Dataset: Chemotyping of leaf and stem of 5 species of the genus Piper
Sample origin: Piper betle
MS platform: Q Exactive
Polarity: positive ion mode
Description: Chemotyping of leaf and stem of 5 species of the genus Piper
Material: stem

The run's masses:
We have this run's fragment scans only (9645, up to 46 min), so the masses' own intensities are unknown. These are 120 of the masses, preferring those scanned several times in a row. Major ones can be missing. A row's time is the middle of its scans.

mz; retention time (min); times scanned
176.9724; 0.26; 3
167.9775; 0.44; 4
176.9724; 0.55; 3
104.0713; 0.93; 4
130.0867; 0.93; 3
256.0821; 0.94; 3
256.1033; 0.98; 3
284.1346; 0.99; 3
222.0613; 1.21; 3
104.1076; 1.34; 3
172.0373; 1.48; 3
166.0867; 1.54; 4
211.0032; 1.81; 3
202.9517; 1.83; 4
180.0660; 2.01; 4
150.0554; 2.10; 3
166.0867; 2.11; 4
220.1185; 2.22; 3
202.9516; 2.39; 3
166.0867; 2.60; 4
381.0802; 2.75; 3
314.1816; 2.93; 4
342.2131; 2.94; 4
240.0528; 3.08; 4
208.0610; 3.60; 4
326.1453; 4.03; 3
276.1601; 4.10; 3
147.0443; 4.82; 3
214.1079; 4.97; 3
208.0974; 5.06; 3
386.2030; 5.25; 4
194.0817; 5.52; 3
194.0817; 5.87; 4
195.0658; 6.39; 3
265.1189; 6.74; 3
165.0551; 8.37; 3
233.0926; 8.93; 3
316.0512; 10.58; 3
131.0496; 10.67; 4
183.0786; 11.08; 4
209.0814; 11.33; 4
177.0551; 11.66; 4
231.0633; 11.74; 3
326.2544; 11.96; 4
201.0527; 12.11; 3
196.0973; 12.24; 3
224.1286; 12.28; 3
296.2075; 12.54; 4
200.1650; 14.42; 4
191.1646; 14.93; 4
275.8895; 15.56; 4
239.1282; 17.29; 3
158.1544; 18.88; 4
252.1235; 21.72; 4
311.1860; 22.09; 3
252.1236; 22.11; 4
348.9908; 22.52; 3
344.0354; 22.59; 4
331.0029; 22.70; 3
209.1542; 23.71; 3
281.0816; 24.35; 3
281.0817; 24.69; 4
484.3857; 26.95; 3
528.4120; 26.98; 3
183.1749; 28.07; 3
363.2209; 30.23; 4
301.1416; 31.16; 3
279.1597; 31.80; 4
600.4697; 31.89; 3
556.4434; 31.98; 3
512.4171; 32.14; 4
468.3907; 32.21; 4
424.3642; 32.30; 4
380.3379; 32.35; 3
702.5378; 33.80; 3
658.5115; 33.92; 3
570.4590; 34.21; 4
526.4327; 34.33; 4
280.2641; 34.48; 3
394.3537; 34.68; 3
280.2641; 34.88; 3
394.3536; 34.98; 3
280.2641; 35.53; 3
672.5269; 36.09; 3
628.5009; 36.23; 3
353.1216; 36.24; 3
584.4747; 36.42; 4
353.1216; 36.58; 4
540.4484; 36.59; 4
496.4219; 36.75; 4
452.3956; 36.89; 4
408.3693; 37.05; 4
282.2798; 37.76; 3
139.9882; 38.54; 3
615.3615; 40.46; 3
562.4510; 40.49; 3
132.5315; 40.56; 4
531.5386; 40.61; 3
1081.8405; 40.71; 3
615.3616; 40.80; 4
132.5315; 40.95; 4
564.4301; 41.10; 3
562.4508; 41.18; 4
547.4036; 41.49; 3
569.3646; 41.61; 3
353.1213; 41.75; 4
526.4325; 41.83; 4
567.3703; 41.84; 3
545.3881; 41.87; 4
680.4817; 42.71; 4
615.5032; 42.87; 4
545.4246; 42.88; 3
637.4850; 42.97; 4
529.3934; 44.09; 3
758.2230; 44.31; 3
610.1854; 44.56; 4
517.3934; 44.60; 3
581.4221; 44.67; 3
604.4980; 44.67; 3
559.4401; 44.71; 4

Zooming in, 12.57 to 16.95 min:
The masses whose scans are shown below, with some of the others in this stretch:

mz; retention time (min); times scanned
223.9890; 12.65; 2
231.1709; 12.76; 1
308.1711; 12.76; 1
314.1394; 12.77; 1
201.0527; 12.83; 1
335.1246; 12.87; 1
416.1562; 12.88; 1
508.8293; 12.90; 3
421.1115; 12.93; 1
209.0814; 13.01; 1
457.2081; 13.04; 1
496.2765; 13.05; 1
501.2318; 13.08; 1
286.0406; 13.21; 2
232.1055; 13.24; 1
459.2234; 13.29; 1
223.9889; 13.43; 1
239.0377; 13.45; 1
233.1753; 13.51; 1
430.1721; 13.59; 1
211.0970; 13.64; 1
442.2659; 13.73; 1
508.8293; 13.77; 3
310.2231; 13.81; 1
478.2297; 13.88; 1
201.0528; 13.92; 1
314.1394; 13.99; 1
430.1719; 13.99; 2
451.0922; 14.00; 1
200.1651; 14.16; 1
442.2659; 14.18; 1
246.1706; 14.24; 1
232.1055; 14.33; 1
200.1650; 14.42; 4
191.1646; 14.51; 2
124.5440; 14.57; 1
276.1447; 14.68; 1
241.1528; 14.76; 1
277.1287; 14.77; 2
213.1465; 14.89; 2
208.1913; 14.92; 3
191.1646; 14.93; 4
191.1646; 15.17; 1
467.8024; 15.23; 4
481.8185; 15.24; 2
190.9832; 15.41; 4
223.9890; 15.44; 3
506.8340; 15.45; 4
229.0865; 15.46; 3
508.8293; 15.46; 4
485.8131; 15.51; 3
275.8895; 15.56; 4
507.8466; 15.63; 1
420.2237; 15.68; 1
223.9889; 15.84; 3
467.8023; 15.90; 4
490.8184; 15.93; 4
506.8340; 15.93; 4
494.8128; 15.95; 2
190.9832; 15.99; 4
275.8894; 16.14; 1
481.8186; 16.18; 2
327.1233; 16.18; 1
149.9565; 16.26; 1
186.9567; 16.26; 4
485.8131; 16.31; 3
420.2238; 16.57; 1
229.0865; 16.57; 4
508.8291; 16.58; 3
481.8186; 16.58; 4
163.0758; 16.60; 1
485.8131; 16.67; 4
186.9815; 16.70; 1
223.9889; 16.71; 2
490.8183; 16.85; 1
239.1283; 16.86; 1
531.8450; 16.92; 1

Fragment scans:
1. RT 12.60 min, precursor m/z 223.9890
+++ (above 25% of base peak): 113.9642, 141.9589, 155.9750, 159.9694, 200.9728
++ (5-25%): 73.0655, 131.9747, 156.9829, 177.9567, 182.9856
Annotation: Reads as inorganic or metal-containing ion.

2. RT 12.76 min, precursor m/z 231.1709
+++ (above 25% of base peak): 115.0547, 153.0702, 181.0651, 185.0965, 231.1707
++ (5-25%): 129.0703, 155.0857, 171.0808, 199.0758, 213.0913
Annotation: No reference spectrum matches. Formula: undetermined.

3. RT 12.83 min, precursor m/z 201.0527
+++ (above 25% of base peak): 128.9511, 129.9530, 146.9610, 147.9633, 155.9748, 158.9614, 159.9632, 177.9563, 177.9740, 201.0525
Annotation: Ion formula C10H10NaO3+; adduct and structure open. Another ion of the same compound would help confirm this. Some main peaks are unassigned, so the spectrum may be mixed.

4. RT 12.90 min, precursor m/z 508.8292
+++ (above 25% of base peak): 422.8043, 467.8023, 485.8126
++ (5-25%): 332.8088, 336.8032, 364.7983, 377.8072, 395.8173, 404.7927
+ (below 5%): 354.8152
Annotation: Reads as inorganic or metal-containing ion.

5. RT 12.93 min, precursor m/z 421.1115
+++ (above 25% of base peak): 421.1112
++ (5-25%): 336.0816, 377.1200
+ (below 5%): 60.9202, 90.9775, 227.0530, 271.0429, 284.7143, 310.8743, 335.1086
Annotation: C18H22NaO10+; most likely C18H22O10 as [M+Na]+. No structure assigned.
Peak formulas, by exact mass: m/z 421.1112 precursor; m/z 336.0816 C14H17NaO8+•; m/z 271.0429 C9H12NaO8+; m/z 227.0530 C8H12NaO6+

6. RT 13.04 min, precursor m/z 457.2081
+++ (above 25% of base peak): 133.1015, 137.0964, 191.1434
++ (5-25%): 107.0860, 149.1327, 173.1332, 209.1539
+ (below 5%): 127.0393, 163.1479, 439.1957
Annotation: C22H33O10+; most likely C22H32O10 as [M+H]+. No structure assigned. Class: Fatty Acyls.
Peak formulas, by exact mass: m/z 209.1539 C13H21O2+; m/z 191.1434 C13H19O+; m/z 173.1332 C13H17+; m/z 149.1327 C11H17+; m/z 137.0964 C9H13O+; m/z 133.1015 C10H13+; m/z 107.0860 C8H11+
Candidates for C22H32O10 [M+H]+, with the chance of each: CC1=CC(=O)CC(C)(C)C1C=CC(C)OC1OC(COC(=O)CC(=O)O)C(O)C(O)C1O (in silico): 0.19; other: 0.81

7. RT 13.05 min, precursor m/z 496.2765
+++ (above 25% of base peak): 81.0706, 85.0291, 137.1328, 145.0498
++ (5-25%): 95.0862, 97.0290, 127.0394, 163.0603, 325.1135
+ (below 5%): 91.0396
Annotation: [M+NH4]+ of C22H38O11; a weak lead is Jasminoside N, CC(C)=CCCC(C)=CCOC1OC(COC2OC(CO)C(O)C(O)C2O)C(O)C(O)C1O or something close to it. Class: Prenol lipids.
Peak formulas, by exact mass: m/z 325.1135 C12H21O10+; m/z 163.0603 C6H11O5+; m/z 145.0498 C6H9O4+; m/z 137.1328 C10H17+; m/z 127.0394 C6H7O3+; m/z 97.0290 C5H5O2+; m/z 95.0862 C7H11+; m/z 85.0291 C4H5O2+; m/z 81.0706 C6H9+
Candidates for C22H38O11 [M+NH4]+, with the chance of each: Jasminoside N, CC(C)=CCCC(C)=CCOC1OC(COC2OC(CO)C(O)C(O)C2O)C(O)C(O)C1O: 0.12; C=CC(C)(CCC=C(C)C)OC1OC(CO)C(OC2OC(CO)C(O)C(O)C2O)C(O)C1O: 0.09; CC(C)=CCCC(C)=CCOC1OC(CO)C(OC2OC(CO)C(O)C(O)C2O)C(O)C1O: 0.06; C=CC(C)(CCC=C(C)C)OC1OC(COC2OC(CO)C(O)C(O)C2O)C(O)C(O)C1O (in silico): 0.03; other: 0.70

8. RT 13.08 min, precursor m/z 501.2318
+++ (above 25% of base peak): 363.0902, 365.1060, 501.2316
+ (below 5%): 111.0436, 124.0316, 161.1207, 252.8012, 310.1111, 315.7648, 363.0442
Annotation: Appears at about the same time as scan 7, and together they fit one molecule, C22H38O11, as [M+NH4]+ there and [M+Na]+ here. The ion is then C22H38NaO11+.
Peak formulas, by exact mass: m/z 501.2316 precursor; m/z 365.1060 C12H22NaO11+; m/z 363.0902 C12H20NaO11+

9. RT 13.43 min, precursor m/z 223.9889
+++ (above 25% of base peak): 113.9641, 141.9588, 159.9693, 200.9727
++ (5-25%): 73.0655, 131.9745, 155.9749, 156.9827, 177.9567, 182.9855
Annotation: Reads as inorganic or metal-containing ion.

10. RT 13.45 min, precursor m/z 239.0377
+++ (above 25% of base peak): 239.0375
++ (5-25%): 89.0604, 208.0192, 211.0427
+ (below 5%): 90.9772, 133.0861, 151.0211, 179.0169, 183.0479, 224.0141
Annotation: Best ion formula, uncertain: C11H11O4S+.
Peak formulas, by exact mass: m/z 239.0375 precursor; m/z 224.0141 C10H8O4S+•; m/z 211.0427 C10H11O3S+ loss of CO; m/z 208.0192 C10H8O3S+•; m/z 183.0479 C9H11O2S+ loss of C2O2; m/z 179.0169 C9H7O2S+ loss of C2H4O2; m/z 151.0211 C8H7OS+ loss of C3H4O3

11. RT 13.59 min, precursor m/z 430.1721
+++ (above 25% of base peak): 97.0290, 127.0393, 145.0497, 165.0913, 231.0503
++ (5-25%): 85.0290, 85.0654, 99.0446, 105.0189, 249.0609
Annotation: C19H28NO10+; most likely C19H24O10 as [M+NH4]+. No structure assigned.
Peak formulas, by exact mass: m/z 249.0609 C9H13O8+; m/z 231.0503 C9H11O7+; m/z 165.0913 C10H13O2+; m/z 145.0497 C6H9O4+; m/z 127.0393 C6H7O3+; m/z 105.0189 C3H5O4+; m/z 99.0446 C5H7O2+; m/z 97.0290 C5H5O2+; m/z 85.0654 C5H9O+; m/z 85.0290 C4H5O2+
Candidates for C19H24O10 [M+NH4]+, with the chance of each: C=CCc1ccc(OC2OC(COC(=O)CC(=O)O)C(O)C(O)C2O)c(OC)c1: 0.47; other: 0.53

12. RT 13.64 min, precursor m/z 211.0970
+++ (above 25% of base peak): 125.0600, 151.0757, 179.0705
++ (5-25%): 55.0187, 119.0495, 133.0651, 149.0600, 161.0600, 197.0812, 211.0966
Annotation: C11H15O4+; most likely C11H14O4 as [M+H]+. No structure assigned.
Peak formulas, by exact mass: m/z 211.0966 precursor; m/z 197.0812 C10H13O4+ loss of CH2; m/z 179.0705 C10H11O3+ loss of CH4O; m/z 161.0600 C10H9O2+; m/z 151.0757 C9H11O2+ loss of C2H4O2; m/z 149.0600 C9H9O2+ loss of C2H6O2; m/z 133.0651 C9H9O+ loss of C2H6O3; m/z 125.0600 C7H9O2+ loss of C4H6O2; m/z 119.0495 C8H7O+ loss of C3H8O3; m/z 55.0187 C3H3O+
Candidates for C11H14O4 [M+H]+, with the chance of each: Dimethyl carbate, COC(=O)C1C2C=CC(C2)C1C(=O)OC: 0.27; COC(=O)C1=COC(OC)C2CC=CC12: 0.09; COC(=O)C=CC1CC1C=CC(=O)OC: 0.04; other: 0.60

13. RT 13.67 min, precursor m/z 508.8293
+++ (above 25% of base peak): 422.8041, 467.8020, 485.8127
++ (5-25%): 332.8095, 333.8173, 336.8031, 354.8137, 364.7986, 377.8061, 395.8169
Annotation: Reads as inorganic or metal-containing ion.

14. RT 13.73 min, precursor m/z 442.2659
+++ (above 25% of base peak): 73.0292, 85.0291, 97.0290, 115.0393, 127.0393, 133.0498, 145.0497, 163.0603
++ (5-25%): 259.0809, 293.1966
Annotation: Putatively 2-octoxy-6-[[(2S,3R,4S,5R)-3,4,5-trihydroxyoxan-2-yl]oxymethyl]oxane-3,4,5-triol (C19H36O10, [M+NH4]+): CCCCCCCCOC1OC(COC2OCC(O)C(O)C2O)C(O)C(O)C1O Isomers are not excluded. Belongs to Fatty Acyls.
Peak formulas, by exact mass: m/z 293.1966 C14H29O6+; m/z 163.0603 C6H11O5+; m/z 145.0497 C6H9O4+; m/z 133.0498 C5H9O4+; m/z 127.0393 C6H7O3+; m/z 115.0393 C5H7O3+; m/z 97.0290 C5H5O2+; m/z 85.0291 C4H5O2+; m/z 73.0292 C3H5O2+

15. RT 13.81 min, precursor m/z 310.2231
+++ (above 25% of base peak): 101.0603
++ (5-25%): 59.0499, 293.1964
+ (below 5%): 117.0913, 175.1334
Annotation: C14H32NO6+; most likely C14H28O6 as [M+NH4]+. No structure assigned.
Peak formulas, by exact mass: m/z 293.1964 C14H29O6+ loss of NH3; m/z 101.0603 C5H9O2+; m/z 59.0499 C3H7O+

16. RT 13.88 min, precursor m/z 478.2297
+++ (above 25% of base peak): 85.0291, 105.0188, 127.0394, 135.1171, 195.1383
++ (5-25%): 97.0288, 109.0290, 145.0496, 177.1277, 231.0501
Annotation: C21H36NO11+; most likely C21H32O11 as [M+NH4]+. No structure assigned.
Peak formulas, by exact mass: m/z 231.0501 C9H11O7+; m/z 195.1383 C12H19O2+; m/z 177.1277 C12H17O+; m/z 145.0496 C6H9O4+; m/z 135.1171 C10H15+; m/z 127.0394 C6H7O3+; m/z 109.0290 C6H5O2+; m/z 105.0188 C3H5O4+; m/z 97.0288 C5H5O2+; m/z 85.0291 C4H5O2+
Candidates for C21H32O11 [M+NH4]+, with the chance of each: CCC=CCC1C(CC(=O)O)CCC1OC1OC(COC(=O)CC(=O)O)C(O)C(O)C1O (in silico): 0.12; other: 0.88

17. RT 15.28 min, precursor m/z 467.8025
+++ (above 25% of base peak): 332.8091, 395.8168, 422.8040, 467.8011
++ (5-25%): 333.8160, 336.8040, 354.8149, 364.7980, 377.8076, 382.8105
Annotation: Reads as inorganic or metal-containing ion.

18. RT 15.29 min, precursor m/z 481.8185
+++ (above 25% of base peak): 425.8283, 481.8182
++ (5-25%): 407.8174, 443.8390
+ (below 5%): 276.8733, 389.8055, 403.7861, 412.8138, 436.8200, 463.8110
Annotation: Reads as inorganic or metal-containing ion.

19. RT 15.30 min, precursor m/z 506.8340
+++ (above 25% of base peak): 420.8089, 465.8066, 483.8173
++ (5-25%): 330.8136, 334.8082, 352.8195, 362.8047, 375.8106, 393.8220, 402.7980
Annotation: Reads as inorganic or metal-containing ion.

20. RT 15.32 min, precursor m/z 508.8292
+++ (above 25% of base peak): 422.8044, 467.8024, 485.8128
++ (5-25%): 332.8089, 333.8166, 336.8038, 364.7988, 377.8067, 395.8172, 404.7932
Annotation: Reads as inorganic or metal-containing ion.

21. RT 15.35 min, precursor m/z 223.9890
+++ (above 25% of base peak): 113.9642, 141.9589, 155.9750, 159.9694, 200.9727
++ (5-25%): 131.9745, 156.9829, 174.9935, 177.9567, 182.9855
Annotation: Reads as inorganic or metal-containing ion.

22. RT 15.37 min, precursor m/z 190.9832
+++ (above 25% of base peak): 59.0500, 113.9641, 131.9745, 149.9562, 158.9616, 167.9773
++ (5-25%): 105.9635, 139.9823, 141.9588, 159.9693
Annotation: Reads as inorganic or metal-containing ion.

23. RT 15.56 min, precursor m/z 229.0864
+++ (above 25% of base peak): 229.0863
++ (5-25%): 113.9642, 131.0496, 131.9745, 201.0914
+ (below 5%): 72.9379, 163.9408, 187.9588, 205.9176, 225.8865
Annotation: Tentatively Desmethoxyyangonin, COc1cc(C=Cc2ccccc2)oc(=O)c1 (C14H12O3, [M+H]+).

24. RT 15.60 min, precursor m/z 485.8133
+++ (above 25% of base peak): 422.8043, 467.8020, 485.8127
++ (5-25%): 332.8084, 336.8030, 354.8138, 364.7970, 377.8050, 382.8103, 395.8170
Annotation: Reads as inorganic or metal-containing ion.

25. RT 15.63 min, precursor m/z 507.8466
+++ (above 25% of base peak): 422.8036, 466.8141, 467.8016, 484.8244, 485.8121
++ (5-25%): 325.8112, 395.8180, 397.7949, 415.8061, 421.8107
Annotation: Reads as inorganic or metal-containing ion.

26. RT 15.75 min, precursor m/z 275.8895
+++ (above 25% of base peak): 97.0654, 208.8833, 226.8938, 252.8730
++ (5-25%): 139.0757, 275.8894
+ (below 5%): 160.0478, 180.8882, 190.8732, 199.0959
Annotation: Reads as inorganic or metal-containing ion. This scan alone may not settle the call.

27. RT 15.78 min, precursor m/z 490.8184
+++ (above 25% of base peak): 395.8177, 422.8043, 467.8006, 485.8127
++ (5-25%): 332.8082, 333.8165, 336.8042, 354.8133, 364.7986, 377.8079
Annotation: Reads as inorganic or metal-containing ion.

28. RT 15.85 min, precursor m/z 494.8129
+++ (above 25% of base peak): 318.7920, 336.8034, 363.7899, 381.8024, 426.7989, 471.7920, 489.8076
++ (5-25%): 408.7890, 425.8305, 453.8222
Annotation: Reads as inorganic or metal-containing ion.

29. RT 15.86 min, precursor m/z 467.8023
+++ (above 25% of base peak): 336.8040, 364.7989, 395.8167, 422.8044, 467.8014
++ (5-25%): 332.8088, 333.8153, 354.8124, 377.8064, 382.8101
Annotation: Reads as inorganic or metal-containing ion.

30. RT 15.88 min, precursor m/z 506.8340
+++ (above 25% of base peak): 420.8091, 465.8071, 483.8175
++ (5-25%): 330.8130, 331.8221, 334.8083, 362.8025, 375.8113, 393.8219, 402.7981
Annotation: Reads as inorganic or metal-containing ion.

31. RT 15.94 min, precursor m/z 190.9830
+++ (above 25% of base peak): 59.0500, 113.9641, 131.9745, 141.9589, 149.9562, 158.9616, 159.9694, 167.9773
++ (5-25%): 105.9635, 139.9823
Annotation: Reads as inorganic or metal-containing ion.

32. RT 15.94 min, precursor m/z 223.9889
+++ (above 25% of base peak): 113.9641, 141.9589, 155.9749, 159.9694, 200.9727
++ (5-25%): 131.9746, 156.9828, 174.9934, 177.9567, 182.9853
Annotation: Reads as inorganic or metal-containing ion.

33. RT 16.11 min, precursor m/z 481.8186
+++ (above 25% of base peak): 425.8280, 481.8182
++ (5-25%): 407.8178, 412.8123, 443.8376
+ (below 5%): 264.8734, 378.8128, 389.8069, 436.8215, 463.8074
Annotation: Reads as inorganic or metal-containing ion.

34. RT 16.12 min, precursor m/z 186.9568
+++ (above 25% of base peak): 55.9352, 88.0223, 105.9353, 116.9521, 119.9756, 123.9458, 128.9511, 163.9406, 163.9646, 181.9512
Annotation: Reads as inorganic or metal-containing ion.

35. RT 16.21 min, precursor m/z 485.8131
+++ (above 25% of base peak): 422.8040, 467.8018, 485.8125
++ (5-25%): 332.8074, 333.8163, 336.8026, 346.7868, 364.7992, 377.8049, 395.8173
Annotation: Reads as inorganic or metal-containing ion.

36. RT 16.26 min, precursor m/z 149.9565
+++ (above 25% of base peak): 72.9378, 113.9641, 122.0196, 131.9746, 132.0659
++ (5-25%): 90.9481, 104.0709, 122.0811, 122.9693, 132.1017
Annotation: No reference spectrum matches. Formula: undetermined.

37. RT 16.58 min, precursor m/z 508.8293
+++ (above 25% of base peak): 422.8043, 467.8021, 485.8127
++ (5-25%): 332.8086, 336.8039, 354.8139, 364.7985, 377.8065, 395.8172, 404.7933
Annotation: Reads as inorganic or metal-containing ion.

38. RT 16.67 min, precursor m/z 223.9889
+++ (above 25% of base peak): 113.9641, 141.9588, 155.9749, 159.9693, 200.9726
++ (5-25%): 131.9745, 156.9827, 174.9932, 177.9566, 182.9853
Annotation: Reads as inorganic or metal-containing ion.

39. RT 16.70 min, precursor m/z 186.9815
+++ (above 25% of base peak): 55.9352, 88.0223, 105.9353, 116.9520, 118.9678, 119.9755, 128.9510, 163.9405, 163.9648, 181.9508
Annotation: Reads as inorganic or metal-containing ion.

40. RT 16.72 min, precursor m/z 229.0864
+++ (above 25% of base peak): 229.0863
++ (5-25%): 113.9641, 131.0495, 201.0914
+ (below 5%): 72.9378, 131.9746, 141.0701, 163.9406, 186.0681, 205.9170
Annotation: Tentatively Desmethoxyyangonin, COc1cc(C=Cc2ccccc2)oc(=O)c1 (C14H12O3, [M+H]+).

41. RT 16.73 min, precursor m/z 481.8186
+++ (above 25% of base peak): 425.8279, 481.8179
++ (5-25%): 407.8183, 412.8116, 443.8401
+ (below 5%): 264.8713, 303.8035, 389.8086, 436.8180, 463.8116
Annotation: Reads as inorganic or metal-containing ion.

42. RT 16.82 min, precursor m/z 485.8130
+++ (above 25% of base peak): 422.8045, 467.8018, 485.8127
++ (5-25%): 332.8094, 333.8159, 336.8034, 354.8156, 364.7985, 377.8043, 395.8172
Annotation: Reads as inorganic or metal-containing ion.

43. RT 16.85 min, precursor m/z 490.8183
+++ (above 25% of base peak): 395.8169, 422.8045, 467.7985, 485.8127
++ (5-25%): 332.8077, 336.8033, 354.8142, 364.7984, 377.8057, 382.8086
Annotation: Reads as inorganic or metal-containing ion.

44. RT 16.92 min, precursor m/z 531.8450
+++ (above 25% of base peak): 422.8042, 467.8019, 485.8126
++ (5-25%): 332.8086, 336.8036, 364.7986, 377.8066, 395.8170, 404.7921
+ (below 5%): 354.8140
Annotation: Reads as inorganic or metal-containing ion.

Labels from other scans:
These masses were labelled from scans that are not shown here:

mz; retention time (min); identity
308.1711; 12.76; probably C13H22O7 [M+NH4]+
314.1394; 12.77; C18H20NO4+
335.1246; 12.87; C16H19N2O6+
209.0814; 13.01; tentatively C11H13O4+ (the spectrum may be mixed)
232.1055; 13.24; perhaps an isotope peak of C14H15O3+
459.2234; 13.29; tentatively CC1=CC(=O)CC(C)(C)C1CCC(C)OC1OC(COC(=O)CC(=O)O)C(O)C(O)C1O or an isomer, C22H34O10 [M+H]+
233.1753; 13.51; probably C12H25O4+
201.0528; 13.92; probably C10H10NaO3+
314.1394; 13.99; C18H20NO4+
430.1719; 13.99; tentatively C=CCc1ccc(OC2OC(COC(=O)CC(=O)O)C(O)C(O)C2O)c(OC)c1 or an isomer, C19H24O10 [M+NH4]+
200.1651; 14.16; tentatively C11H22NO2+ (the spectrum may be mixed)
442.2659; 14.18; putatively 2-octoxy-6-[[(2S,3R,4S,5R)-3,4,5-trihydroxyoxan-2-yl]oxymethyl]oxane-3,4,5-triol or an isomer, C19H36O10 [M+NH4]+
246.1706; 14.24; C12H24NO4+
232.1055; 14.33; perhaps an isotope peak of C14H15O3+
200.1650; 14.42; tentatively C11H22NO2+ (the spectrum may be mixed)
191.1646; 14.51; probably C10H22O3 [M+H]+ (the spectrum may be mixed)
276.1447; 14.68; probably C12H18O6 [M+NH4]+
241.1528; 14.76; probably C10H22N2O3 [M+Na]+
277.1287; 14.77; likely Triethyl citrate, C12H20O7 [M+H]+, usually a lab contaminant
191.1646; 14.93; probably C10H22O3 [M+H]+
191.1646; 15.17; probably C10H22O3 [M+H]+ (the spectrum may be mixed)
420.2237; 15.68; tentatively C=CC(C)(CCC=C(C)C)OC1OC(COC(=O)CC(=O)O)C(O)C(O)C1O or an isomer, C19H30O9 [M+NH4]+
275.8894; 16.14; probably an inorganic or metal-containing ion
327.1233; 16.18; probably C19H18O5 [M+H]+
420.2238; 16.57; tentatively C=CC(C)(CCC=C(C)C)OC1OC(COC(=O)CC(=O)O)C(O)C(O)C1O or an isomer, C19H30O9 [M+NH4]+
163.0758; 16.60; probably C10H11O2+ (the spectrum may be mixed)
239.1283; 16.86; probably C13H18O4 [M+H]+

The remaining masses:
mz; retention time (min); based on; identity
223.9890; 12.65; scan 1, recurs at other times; probably an inorganic or metal-containing ion (perhaps background, or a peak's tail)
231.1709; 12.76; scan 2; unknown
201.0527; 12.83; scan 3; probably C10H10NaO3+ (the spectrum may be mixed)
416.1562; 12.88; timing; probably [M+NH4]+ of the molecule that gives 421.1115 (C18H22O10)
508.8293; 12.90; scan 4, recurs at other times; probably an inorganic or metal-containing ion (perhaps background, or a peak's tail)
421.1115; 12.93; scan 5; probably C18H22O10 [M+Na]+
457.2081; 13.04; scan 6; probably C22H32O10 [M+H]+
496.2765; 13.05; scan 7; tentatively Jasminoside N or an isomer, C22H38O11 [M+NH4]+
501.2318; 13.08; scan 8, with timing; probably [M+Na]+ of the molecule that gives 496.2765 (tentatively Jasminoside N or an isomer)
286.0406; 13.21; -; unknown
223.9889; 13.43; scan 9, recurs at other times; probably an inorganic or metal-containing ion (perhaps background, or a peak's tail)
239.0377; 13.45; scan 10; tentatively C11H11O4S+
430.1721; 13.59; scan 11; probably C19H24O10 [M+NH4]+
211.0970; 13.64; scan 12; probably C11H14O4 [M+H]+
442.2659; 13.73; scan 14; putatively 2-octoxy-6-[[(2S,3R,4S,5R)-3,4,5-trihydroxyoxan-2-yl]oxymethyl]oxane-3,4,5-triol or an isomer, C19H36O10 [M+NH4]+
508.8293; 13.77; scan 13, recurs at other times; probably an inorganic or metal-containing ion (perhaps background, or a peak's tail)
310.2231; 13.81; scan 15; probably C14H28O6 [M+NH4]+
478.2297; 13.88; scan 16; probably C21H32O11 [M+NH4]+
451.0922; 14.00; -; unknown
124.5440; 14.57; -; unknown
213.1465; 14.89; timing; probably [M+Na]+ of the molecule that gives 191.1646 (C10H22O3)
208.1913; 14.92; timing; probably [M+NH4]+ of the molecule that gives 191.1646 (C10H22O3)
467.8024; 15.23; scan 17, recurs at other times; probably an inorganic or metal-containing ion (perhaps background, or a peak's tail)
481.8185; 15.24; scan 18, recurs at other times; probably an inorganic or metal-containing ion (perhaps background, or a peak's tail)
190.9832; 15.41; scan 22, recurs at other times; probably an inorganic or metal-containing ion (perhaps background, or a peak's tail)
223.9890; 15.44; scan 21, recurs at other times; probably an inorganic or metal-containing ion (perhaps background, or a peak's tail)
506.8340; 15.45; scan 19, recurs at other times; probably an inorganic or metal-containing ion (perhaps background, or a peak's tail)
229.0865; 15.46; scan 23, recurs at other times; tentatively Desmethoxyyangonin, C14H12O3 [M+H]+ (perhaps background, or a peak's tail)
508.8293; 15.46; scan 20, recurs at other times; probably an inorganic or metal-containing ion (perhaps background, or a peak's tail)
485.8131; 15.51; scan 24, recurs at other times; probably an inorganic or metal-containing ion (perhaps background, or a peak's tail)
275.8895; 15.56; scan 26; probably an inorganic or metal-containing ion
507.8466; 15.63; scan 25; probably an inorganic or metal-containing ion
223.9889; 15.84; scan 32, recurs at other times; probably an inorganic or metal-containing ion (perhaps background, or a peak's tail)
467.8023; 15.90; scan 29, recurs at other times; probably an inorganic or metal-containing ion (perhaps background, or a peak's tail)
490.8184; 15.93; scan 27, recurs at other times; probably an inorganic or metal-containing ion (perhaps background, or a peak's tail)
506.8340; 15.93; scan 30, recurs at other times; probably an inorganic or metal-containing ion (perhaps background, or a peak's tail)
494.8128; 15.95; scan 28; probably an inorganic or metal-containing ion
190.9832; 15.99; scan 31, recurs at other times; probably an inorganic or metal-containing ion (perhaps background, or a peak's tail)
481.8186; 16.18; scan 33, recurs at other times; probably an inorganic or metal-containing ion (perhaps background, or a peak's tail)
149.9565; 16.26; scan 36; unknown
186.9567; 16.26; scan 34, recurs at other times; probably an inorganic or metal-containing ion (perhaps background, or a peak's tail)
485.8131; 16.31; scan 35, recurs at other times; probably an inorganic or metal-containing ion (perhaps background, or a peak's tail)
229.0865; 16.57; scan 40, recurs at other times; tentatively Desmethoxyyangonin, C14H12O3 [M+H]+ (perhaps background, or a peak's tail)
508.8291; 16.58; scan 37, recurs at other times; probably an inorganic or metal-containing ion (perhaps background, or a peak's tail)
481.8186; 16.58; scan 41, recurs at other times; probably an inorganic or metal-containing ion (perhaps background, or a peak's tail)
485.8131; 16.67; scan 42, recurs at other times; probably an inorganic or metal-containing ion (perhaps background, or a peak's tail)
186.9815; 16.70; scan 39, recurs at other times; probably an inorganic or metal-containing ion (perhaps background, or a peak's tail)
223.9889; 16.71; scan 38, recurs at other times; probably an inorganic or metal-containing ion (perhaps background, or a peak's tail)
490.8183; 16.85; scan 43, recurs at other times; probably an inorganic or metal-containing ion (perhaps background, or a peak's tail)
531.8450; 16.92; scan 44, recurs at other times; probably an inorganic or metal-containing ion (perhaps background, or a peak's tail)

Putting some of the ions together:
- At 12.93 min, 2 masses probably come from one molecule, C18H22O10: 421.1115 [M+Na]+ and 416.1562 [M+NH4]+.
- At 13.05 min, 2 masses probably come from one molecule, tentatively Jasminoside N or an isomer (C22H38O11): 496.2765 [M+NH4]+ and 501.2318 [M+Na]+.
- At 14.93 min, 3 masses probably come from one molecule, C10H22O3: 191.1646 [M+H]+, 213.1465 [M+Na]+ and 208.1913 [M+NH4]+.